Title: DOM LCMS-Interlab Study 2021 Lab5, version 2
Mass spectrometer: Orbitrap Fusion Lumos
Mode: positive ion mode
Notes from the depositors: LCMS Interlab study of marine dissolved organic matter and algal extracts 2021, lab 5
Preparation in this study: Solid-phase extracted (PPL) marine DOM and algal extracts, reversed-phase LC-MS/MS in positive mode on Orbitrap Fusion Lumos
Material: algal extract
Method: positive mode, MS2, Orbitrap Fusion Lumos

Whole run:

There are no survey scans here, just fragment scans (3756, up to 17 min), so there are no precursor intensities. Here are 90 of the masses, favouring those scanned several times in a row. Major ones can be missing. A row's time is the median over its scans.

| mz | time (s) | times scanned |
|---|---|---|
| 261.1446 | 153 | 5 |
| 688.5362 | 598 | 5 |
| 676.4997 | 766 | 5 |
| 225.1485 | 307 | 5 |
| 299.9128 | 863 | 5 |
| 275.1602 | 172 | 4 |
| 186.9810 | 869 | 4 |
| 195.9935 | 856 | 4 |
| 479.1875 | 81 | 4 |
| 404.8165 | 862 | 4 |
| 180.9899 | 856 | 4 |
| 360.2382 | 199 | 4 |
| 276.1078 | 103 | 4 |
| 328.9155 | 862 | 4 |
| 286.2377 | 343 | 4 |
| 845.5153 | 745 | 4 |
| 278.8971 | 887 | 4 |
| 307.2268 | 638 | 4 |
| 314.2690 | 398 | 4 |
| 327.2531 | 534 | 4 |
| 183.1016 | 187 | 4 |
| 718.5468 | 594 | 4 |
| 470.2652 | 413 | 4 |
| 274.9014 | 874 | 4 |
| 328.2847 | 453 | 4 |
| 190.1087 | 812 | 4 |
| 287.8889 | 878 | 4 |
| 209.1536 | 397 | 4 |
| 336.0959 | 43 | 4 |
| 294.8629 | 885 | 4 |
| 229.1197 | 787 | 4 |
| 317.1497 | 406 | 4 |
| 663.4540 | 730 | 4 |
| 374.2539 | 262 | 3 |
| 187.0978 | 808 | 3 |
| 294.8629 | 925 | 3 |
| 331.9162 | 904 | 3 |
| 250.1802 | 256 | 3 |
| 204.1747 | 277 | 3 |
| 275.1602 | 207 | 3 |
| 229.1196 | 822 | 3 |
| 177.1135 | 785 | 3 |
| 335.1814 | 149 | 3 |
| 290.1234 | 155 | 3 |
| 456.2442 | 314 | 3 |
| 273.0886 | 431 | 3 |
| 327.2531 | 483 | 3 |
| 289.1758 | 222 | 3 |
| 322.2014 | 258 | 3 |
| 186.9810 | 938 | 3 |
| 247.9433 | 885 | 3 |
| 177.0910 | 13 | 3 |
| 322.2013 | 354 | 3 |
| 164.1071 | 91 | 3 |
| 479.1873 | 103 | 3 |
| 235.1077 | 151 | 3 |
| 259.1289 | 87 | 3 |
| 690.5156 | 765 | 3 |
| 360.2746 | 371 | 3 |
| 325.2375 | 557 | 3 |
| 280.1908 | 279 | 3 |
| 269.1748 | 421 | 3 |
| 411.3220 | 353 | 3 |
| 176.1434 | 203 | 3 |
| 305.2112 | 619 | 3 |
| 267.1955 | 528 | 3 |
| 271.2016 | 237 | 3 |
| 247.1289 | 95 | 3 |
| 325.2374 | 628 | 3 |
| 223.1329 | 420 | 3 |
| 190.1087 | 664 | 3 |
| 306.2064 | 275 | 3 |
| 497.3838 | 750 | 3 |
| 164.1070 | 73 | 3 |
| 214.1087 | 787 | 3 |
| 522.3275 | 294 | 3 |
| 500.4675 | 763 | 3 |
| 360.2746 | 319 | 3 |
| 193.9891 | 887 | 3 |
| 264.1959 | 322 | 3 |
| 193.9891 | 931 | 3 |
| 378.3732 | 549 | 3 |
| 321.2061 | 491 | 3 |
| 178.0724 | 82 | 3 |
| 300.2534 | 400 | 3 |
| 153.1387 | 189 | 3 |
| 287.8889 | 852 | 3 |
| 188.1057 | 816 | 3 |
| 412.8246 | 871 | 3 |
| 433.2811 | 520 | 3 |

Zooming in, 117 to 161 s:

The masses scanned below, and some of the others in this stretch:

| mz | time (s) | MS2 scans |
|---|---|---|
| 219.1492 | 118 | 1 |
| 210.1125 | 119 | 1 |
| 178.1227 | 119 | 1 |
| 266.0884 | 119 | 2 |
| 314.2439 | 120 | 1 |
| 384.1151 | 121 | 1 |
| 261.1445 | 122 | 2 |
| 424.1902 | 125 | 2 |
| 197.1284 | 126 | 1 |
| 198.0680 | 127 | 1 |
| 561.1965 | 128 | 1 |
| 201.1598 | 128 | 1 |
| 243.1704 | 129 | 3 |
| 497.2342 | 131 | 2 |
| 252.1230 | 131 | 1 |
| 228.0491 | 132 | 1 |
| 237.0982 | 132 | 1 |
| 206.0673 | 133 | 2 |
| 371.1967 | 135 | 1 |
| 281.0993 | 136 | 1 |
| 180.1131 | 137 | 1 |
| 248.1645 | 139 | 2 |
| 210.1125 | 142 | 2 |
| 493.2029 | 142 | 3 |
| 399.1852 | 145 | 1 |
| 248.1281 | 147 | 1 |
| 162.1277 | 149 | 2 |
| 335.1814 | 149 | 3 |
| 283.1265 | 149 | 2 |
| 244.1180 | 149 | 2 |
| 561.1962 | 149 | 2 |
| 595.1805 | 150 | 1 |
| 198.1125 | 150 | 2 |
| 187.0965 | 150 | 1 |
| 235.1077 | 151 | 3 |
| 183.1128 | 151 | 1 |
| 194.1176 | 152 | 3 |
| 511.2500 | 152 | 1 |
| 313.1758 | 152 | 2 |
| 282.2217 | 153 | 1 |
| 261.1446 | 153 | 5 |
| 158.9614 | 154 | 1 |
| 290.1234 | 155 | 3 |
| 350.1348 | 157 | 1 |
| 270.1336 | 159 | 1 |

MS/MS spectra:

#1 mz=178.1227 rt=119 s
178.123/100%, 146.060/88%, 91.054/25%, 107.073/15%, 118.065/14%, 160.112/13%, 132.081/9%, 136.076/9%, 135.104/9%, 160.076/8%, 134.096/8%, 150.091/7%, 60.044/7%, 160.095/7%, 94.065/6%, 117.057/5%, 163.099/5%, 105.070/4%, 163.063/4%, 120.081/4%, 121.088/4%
Ion C11H16NO+, likely [M+H]+ of C11H15NO; structure open. Estimated probability 0.83.
Annotated peaks:
  60.044: C2H6NO+
  91.054: C7H7+
  94.065: C6H8N+
  105.070: C8H9+
  107.073: C7H9N+•
  118.065: C8H8N+
  120.081: C8H10N+
  132.081: C9H10N+
  134.096: C9H12N+
  135.104: C9H13N+•
  136.076: C8H10NO+
  150.091: C9H12NO+
  160.112: C11H14N+
  178.123: C11H16NO+ (precursor)

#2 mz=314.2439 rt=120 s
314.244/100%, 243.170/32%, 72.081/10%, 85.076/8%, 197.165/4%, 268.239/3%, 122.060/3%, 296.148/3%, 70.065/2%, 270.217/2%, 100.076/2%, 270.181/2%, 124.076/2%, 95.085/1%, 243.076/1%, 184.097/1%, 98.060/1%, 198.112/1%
Best ion formula, uncertain: C16H32N3O3+. Estimated probability 0.77.
Annotated peaks:
  70.065: C4H8N+
  72.081: C4H10N+
  85.076: C4H9N2+
  95.085: C7H11+
  98.060: C5H8NO+
  100.076: C5H10NO+
  122.060: C7H8NO+
  124.076: C7H10NO+
  184.097: C9H14NO3+
  197.165: C11H21N2O+
  198.112: C10H16NO3+
  243.170: C12H23N2O3+
  268.239: C15H30N3O+
  270.181: C13H24N3O3+
  270.217: C14H28N3O2+
  314.244: C16H32N3O3+ (precursor)

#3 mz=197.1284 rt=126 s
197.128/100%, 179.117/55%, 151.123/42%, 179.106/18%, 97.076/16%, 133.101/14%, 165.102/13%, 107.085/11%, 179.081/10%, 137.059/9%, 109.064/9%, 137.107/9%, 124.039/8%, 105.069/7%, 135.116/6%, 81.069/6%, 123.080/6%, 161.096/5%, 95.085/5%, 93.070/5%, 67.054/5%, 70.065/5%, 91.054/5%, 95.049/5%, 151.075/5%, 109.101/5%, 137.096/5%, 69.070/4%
Ion C10H17N2O2+, likely [M+H]+ of C10H16N2O2; structure open. Estimated probability 0.84.
Annotated peaks:
  67.054: C5H7+
  69.070: C5H9+
  70.065: C4H8N+
  81.069: C6H9+
  91.054: C7H7+
  93.070: C7H9+
  95.049: C6H7O+
  95.085: C7H11+
  97.076: C5H9N2+
  105.069: C8H9+
  107.085: C8H11+
  109.064: C7H9O+
  109.101: C8H13+
  123.080: C8H11O+
  124.039: C6H6NO2+
  137.059: C8H9O2+
  137.096: C9H13O+
  137.107: C8H13N2+
  151.075: C9H11O2+
  151.123: C9H15N2+
  165.102: C9H13N2O+
  179.117: C10H15N2O+
  197.128: C10H17N2O2+ (precursor)

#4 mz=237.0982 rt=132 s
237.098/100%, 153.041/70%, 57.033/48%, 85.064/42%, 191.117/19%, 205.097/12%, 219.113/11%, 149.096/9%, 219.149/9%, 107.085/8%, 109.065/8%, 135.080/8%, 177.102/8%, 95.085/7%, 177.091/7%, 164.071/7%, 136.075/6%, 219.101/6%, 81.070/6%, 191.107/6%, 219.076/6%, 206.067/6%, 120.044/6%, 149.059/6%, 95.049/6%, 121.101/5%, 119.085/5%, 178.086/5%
Ranked ion formulas (unconfirmed): C10H13N4O3+, score 0.65. Top candidate: [M+H]+ of C10H12N4O3. If C10H13N4O3+: fragments: 164.071 C9H10NO2+, 153.041 C5H5N4O2+, 136.075 C8H10NO+, 120.044 C7H6NO+, 109.065 C7H9O+, 107.085 C8H11+, 95.085 C7H11+, 95.049 C6H7O+, 85.064 C5H9O+, 81.070 C6H9+, 57.033 C3H5O+. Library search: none.

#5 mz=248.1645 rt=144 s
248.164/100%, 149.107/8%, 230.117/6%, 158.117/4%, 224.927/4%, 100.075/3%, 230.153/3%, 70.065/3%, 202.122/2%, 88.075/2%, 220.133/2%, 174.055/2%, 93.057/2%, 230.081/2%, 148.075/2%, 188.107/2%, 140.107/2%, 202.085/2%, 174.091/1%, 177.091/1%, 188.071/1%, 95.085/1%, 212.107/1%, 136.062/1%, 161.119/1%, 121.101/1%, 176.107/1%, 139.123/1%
Ion C15H22NO2+, likely [M+H]+ of C15H21NO2; structure open. Estimated probability 0.78.
Annotated peaks:
  70.065: C4H8N+
  88.075: C4H10NO+
  93.057: C6H7N+•
  95.085: C7H11+
  100.075: C5H10NO+
  121.101: C9H13+
  140.107: C8H14NO+
  148.075: C9H10NO+
  158.117: C8H16NO2+
  161.119: C11H15N+•
  174.091: C11H12NO+
  176.107: C11H14NO+
  177.091: C11H13O2+
  188.107: C12H14NO+
  202.122: C13H16NO+
  220.133: C13H18NO2+
  230.153: C15H20NO+
  248.164: C15H22NO2+ (precursor)

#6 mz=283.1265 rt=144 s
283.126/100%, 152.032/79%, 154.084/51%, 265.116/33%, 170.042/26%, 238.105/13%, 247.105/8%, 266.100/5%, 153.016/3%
[M+Na]+ of C11H20N2O5; a weak lead is gamma-Glutamylleucine, CC(C)CC(NC(=O)CCC(N)C(=O)O)C(=O)O or something close to it. Estimated probability 0.54. Likely class: Carboxylic acids and derivatives.
Possible structures for C11H20N2O5 [M+Na]+ (probability):
  gamma-Glutamylleucine, CC(C)CC(NC(=O)CCC(N)C(=O)O)C(=O)O: 15%
  gamma-Glu-Ile, CCC(C)C(NC(=O)CCC(N)C(=O)O)C(=O)O: 5%
  something else: 80%
Annotated peaks:
  152.032: C5H7NNaO3+
  153.016: C5H6NaO4+
  154.084: C6H13NNaO2+
  170.042: C5H9NNaO4+
  238.105: C10H17NNaO4+
  265.116: C11H18N2NaO4+
  266.100: C11H17NNaO5+
  283.126: C11H20N2NaO5+ (precursor)

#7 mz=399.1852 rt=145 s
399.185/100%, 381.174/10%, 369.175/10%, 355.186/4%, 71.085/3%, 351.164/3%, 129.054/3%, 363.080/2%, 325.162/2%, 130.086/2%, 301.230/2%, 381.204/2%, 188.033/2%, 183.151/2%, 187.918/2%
Neutral losses: H2O to 381.174, CH2O to 369.175. Low-mass fragments fit 130.086 C6H12NO2+, 129.054 C6H9O3+, 71.085 C5H11+. Formula: undetermined. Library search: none.

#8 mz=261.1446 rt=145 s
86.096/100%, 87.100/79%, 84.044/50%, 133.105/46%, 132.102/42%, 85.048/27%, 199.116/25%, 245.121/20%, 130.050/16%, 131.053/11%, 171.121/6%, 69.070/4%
Appears at about the same time as scan 6, and together they fit one molecule, C11H20N2O5, as [M+Na]+ there and [M+H]+ here. Likely gamma-Glutamylleucine, CC(C)CC(NC(=O)CCC(N)C(=O)O)C(=O)O or a close isomer (C11H20N2O5, [M+H]+). Estimated probability 0.80.
Possible structures for C11H20N2O5 [M+H]+ (probability):
  gamma-Glutamylleucine, CC(C)CC(NC(=O)CCC(N)C(=O)O)C(=O)O: 31%
  Glu-Leu, CC(C)CC(NC(=O)C(N)CCC(=O)O)C(=O)O: 4%
  gamma-Glu-Ile, CCC(C)C(NC(=O)CCC(N)C(=O)O)C(=O)O: 4%
  something else: 61%
Annotated peaks:
  69.070: C5H9+
  84.044: C4H6NO+
  86.096: C5H12N+
  130.050: C5H8NO3+
  132.102: C6H14NO2+

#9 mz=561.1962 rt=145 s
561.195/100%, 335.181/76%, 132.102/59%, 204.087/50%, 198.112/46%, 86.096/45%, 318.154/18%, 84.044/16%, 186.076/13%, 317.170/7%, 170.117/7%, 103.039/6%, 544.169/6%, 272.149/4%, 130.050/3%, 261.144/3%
Best ion formula, uncertain: C20H37N2O14S+. Estimated probability 0.53.
Annotated peaks:
  84.044: C4H6NO+
  86.096: C5H12N+
  103.039: C4H7O3+
  130.050: C5H8NO3+
  132.102: C6H14NO2+
  170.117: C9H16NO2+
  186.076: C8H12NO4+
  198.112: C10H16NO3+
  204.087: C8H14NO5+
  261.144: C11H21N2O5+
  272.149: C13H22NO5+
  317.170: C14H25N2O6+
  318.154: C14H24NO7+
  335.181: C14H27N2O7+
  544.169: C20H34NO14S+
  561.195: C20H37N2O14S+ (precursor)

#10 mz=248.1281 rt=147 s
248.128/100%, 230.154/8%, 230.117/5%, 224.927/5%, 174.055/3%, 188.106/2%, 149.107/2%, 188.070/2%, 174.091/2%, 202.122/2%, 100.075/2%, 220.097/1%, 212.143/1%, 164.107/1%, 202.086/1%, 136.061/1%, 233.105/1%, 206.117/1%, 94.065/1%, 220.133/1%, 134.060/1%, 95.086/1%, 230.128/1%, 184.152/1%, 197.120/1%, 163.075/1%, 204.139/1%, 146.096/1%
Best ion formula, uncertain: C14H18NO3+. Estimated probability 0.79.
Annotated peaks:
  94.065: C6H8N+
  95.086: C7H11+
  100.075: C5H10NO+
  134.060: C8H8NO+
  146.096: C10H12N+
  163.075: C10H11O2+
  164.107: C10H14NO+
  174.055: C10H8NO2+
  174.091: C11H12NO+
  188.070: C11H10NO2+
  188.106: C12H14NO+
  202.086: C12H12NO2+
  202.122: C13H16NO+
  204.139: C13H18NO+
  206.117: C12H16NO2+
  220.097: C12H14NO3+
  220.133: C13H18NO2+
  230.117: C14H16NO2+
  233.105: C13H15NO3+•
  248.128: C14H18NO3+ (precursor)

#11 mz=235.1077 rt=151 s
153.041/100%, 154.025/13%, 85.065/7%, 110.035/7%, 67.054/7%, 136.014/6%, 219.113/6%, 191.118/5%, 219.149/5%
The ion is C12H15N2O3+. A better scan would help confirm this.

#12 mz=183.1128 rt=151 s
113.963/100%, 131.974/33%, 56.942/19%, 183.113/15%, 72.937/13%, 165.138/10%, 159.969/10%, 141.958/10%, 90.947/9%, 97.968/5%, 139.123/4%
Reads as inorganic or metal-containing ion. Estimated probability 0.80.

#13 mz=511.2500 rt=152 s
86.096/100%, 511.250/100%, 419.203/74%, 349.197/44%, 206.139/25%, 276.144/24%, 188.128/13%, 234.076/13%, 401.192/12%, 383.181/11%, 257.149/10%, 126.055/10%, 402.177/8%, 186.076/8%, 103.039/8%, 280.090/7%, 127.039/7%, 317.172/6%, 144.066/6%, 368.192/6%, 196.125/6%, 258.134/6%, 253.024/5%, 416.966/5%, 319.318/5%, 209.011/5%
Neutral losses: C6H10O5 to 349.197. Ranked ion formulas (unconfirmed): C21H39N2O12+, score 0.58. If C21H39N2O12+: fragment formulas: 419.203 C18H31N2O9+, 401.192 C18H29N2O8+, 383.181 C18H27N2O7+, 349.197 C15H29N2O7+, 276.144 C12H22NO6+, 258.134 C12H20NO5+, 257.149 C12H21N2O4+, 234.076 C12H12NO4+, 206.139 C9H20NO4+, 188.128 C9H18NO3+, 186.076 C8H12NO4+, 144.066 C6H10NO3+, 127.039 C6H7O3+, 126.055 C6H8NO2+, 103.039 C4H7O3+, 86.096 C5H12N+. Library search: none.

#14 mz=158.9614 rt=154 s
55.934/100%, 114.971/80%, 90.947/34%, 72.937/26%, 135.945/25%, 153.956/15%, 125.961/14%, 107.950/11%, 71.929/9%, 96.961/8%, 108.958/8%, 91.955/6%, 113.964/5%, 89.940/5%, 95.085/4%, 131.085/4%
Reads as salt cluster ion. Estimated probability 0.80.

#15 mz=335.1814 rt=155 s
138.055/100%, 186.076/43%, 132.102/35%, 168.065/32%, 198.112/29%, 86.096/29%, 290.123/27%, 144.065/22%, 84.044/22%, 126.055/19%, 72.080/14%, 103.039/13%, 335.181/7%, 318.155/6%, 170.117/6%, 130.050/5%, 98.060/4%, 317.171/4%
Best ion formula, uncertain: C14H27N2O7+. Estimated probability 0.77.
Annotated peaks:
  72.080: C4H10N+
  84.044: C4H6NO+
  86.096: C5H12N+
  98.060: C5H8NO+
  103.039: C4H7O3+
  126.055: C6H8NO2+
  130.050: C5H8NO3+
  132.102: C6H14NO2+
  138.055: C7H8NO2+
  144.065: C6H10NO3+
  168.065: C8H10NO3+
  170.117: C9H16NO2+
  186.076: C8H12NO4+
  198.112: C10H16NO3+
  290.123: C12H20NO7+
  318.155: C14H24NO7+
  335.181: C14H27N2O7+ (precursor)

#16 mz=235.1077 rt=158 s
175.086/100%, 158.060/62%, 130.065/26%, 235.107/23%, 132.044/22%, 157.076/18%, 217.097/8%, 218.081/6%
Ion C12H15N2O3+, likely [M+H]+ of C12H14N2O3; structure open. Estimated probability 0.93.
Possible structures for C12H14N2O3 [M+H]+ (probability):
  COC(=O)C(N)CC1C(=O)Nc2ccccc21 (in silico): 15%
  COC(=O)CC1c2ccccc2NC(=O)C1N: 5%
  COC(=O)C1CC2c3ccccc3NOC2N1: 5%
  COC(=O)C1CC2(O)c3ccccc3NC2N1: 5%
  something else: 70%
Annotated peaks:
  130.065: C9H8N+
  132.044: C8H6NO+
  157.076: C10H9N2+
  158.060: C10H8NO+
  175.086: C10H11N2O+
  217.097: C12H13N2O2+
  218.081: C12H12NO3+
  235.107: C12H15N2O3+ (precursor)

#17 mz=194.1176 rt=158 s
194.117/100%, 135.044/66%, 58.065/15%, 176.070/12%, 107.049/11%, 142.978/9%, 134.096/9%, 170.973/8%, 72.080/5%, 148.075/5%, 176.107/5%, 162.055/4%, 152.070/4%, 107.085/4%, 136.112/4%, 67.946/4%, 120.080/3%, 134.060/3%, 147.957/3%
Ion C11H16NO2+, likely [M+H]+ of C11H15NO2; structure open. Estimated probability 0.82.
Annotated peaks:
  58.065: C3H8N+
  72.080: C4H10N+
  107.049: C7H7O+
  107.085: C8H11+
  120.080: C8H10N+
  134.060: C8H8NO+
  134.096: C9H12N+
  135.044: C8H7O2+
  136.112: C9H14N+
  148.075: C9H10NO+
  152.070: C8H10NO2+
  176.107: C11H14NO+
  194.117: C11H16NO2+ (precursor)

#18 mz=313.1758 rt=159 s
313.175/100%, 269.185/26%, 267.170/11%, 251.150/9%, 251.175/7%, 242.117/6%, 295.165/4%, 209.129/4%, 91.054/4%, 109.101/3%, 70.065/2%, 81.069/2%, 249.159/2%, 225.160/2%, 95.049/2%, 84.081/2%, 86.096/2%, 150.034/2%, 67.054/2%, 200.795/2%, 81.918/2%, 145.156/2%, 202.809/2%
The ion is C15H25N2O5+. Estimated probability 0.98.
Annotated peaks:
  67.054: C5H7+
  70.065: C4H8N+
  81.069: C6H9+
  84.081: C5H10N+
  86.096: C5H12N+
  91.054: C7H7+
  95.049: C6H7O+
  109.101: C8H13+
  209.129: C11H17N2O2+
  242.117: C15H16NO2+
  249.159: C14H21N2O2+
  251.175: C14H23N2O2+
  267.170: C14H23N2O3+
  269.185: C14H25N2O3+
  295.165: C15H23N2O4+
  313.175: C15H25N2O5+ (precursor)

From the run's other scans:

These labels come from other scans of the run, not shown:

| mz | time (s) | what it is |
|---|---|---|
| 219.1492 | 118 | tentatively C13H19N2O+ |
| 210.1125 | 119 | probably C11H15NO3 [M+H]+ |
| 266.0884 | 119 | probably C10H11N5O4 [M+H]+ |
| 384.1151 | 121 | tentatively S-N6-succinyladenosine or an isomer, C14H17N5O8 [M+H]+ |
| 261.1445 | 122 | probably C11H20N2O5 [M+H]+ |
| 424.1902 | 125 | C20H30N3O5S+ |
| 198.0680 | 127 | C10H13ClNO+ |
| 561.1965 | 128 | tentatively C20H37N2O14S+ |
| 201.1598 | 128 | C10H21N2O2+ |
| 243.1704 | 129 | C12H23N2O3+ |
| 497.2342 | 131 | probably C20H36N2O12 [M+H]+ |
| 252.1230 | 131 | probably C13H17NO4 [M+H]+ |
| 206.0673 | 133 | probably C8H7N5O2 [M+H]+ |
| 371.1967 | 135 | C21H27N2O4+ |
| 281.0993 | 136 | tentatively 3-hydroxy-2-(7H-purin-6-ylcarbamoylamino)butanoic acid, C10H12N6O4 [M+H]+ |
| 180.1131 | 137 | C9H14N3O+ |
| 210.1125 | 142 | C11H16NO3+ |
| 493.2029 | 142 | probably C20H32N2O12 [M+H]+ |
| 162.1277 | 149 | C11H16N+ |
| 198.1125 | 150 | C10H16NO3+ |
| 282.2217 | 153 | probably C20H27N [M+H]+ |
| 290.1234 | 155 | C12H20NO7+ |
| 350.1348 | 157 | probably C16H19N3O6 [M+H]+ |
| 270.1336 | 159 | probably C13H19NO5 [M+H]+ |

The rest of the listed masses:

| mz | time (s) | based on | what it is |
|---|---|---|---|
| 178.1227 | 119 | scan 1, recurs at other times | probably C11H15NO [M+H]+ (perhaps background, or a peak's tail) |
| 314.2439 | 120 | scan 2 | tentatively C16H32N3O3+ |
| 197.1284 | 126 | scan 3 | probably C10H16N2O2 [M+H]+ |
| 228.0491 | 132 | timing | probably [M+Na]+ of the molecule that gives 206.0673 (C8H7N5O2) |
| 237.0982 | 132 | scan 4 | no label |
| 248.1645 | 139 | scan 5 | probably C15H21NO2 [M+H]+ |
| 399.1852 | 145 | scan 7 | no label |
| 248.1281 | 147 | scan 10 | tentatively C14H18NO3+ |
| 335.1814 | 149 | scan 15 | tentatively C14H27N2O7+ |
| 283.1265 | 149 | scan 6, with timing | probably [M+Na]+ of the molecule that gives 261.1446 (likely gamma-Glutamylleucine or an isomer) |
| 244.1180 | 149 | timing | probably [M+H-NH3]+ of the molecule that gives 261.1446 (likely gamma-Glutamylleucine or an isomer) |
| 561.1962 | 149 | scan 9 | tentatively C20H37N2O14S+ |
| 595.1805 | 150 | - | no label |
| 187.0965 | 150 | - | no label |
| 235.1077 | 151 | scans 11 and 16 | probably C12H14N2O3 [M+H]+ |
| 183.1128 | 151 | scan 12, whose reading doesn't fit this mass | no label |
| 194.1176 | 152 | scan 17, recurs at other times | probably C11H15NO2 [M+H]+ (perhaps background, or a peak's tail) |
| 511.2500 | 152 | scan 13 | no label |
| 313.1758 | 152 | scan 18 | C15H25N2O5+ |
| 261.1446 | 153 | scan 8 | likely gamma-Glutamylleucine or an isomer, C11H20N2O5 [M+H]+ |
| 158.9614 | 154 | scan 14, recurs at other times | probably a salt cluster ion (perhaps background, or a peak's tail) |

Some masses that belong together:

- At 133 s, 2 masses probably come from one molecule, C8H7N5O2: 206.0673 [M+H]+ and 228.0491 [M+Na]+.
- At 153 s, 3 masses probably come from one molecule, likely gamma-Glutamylleucine or an isomer (C11H20N2O5): 261.1446 [M+H]+, 283.1265 [M+Na]+ and 244.1180 [M+H-NH3]+.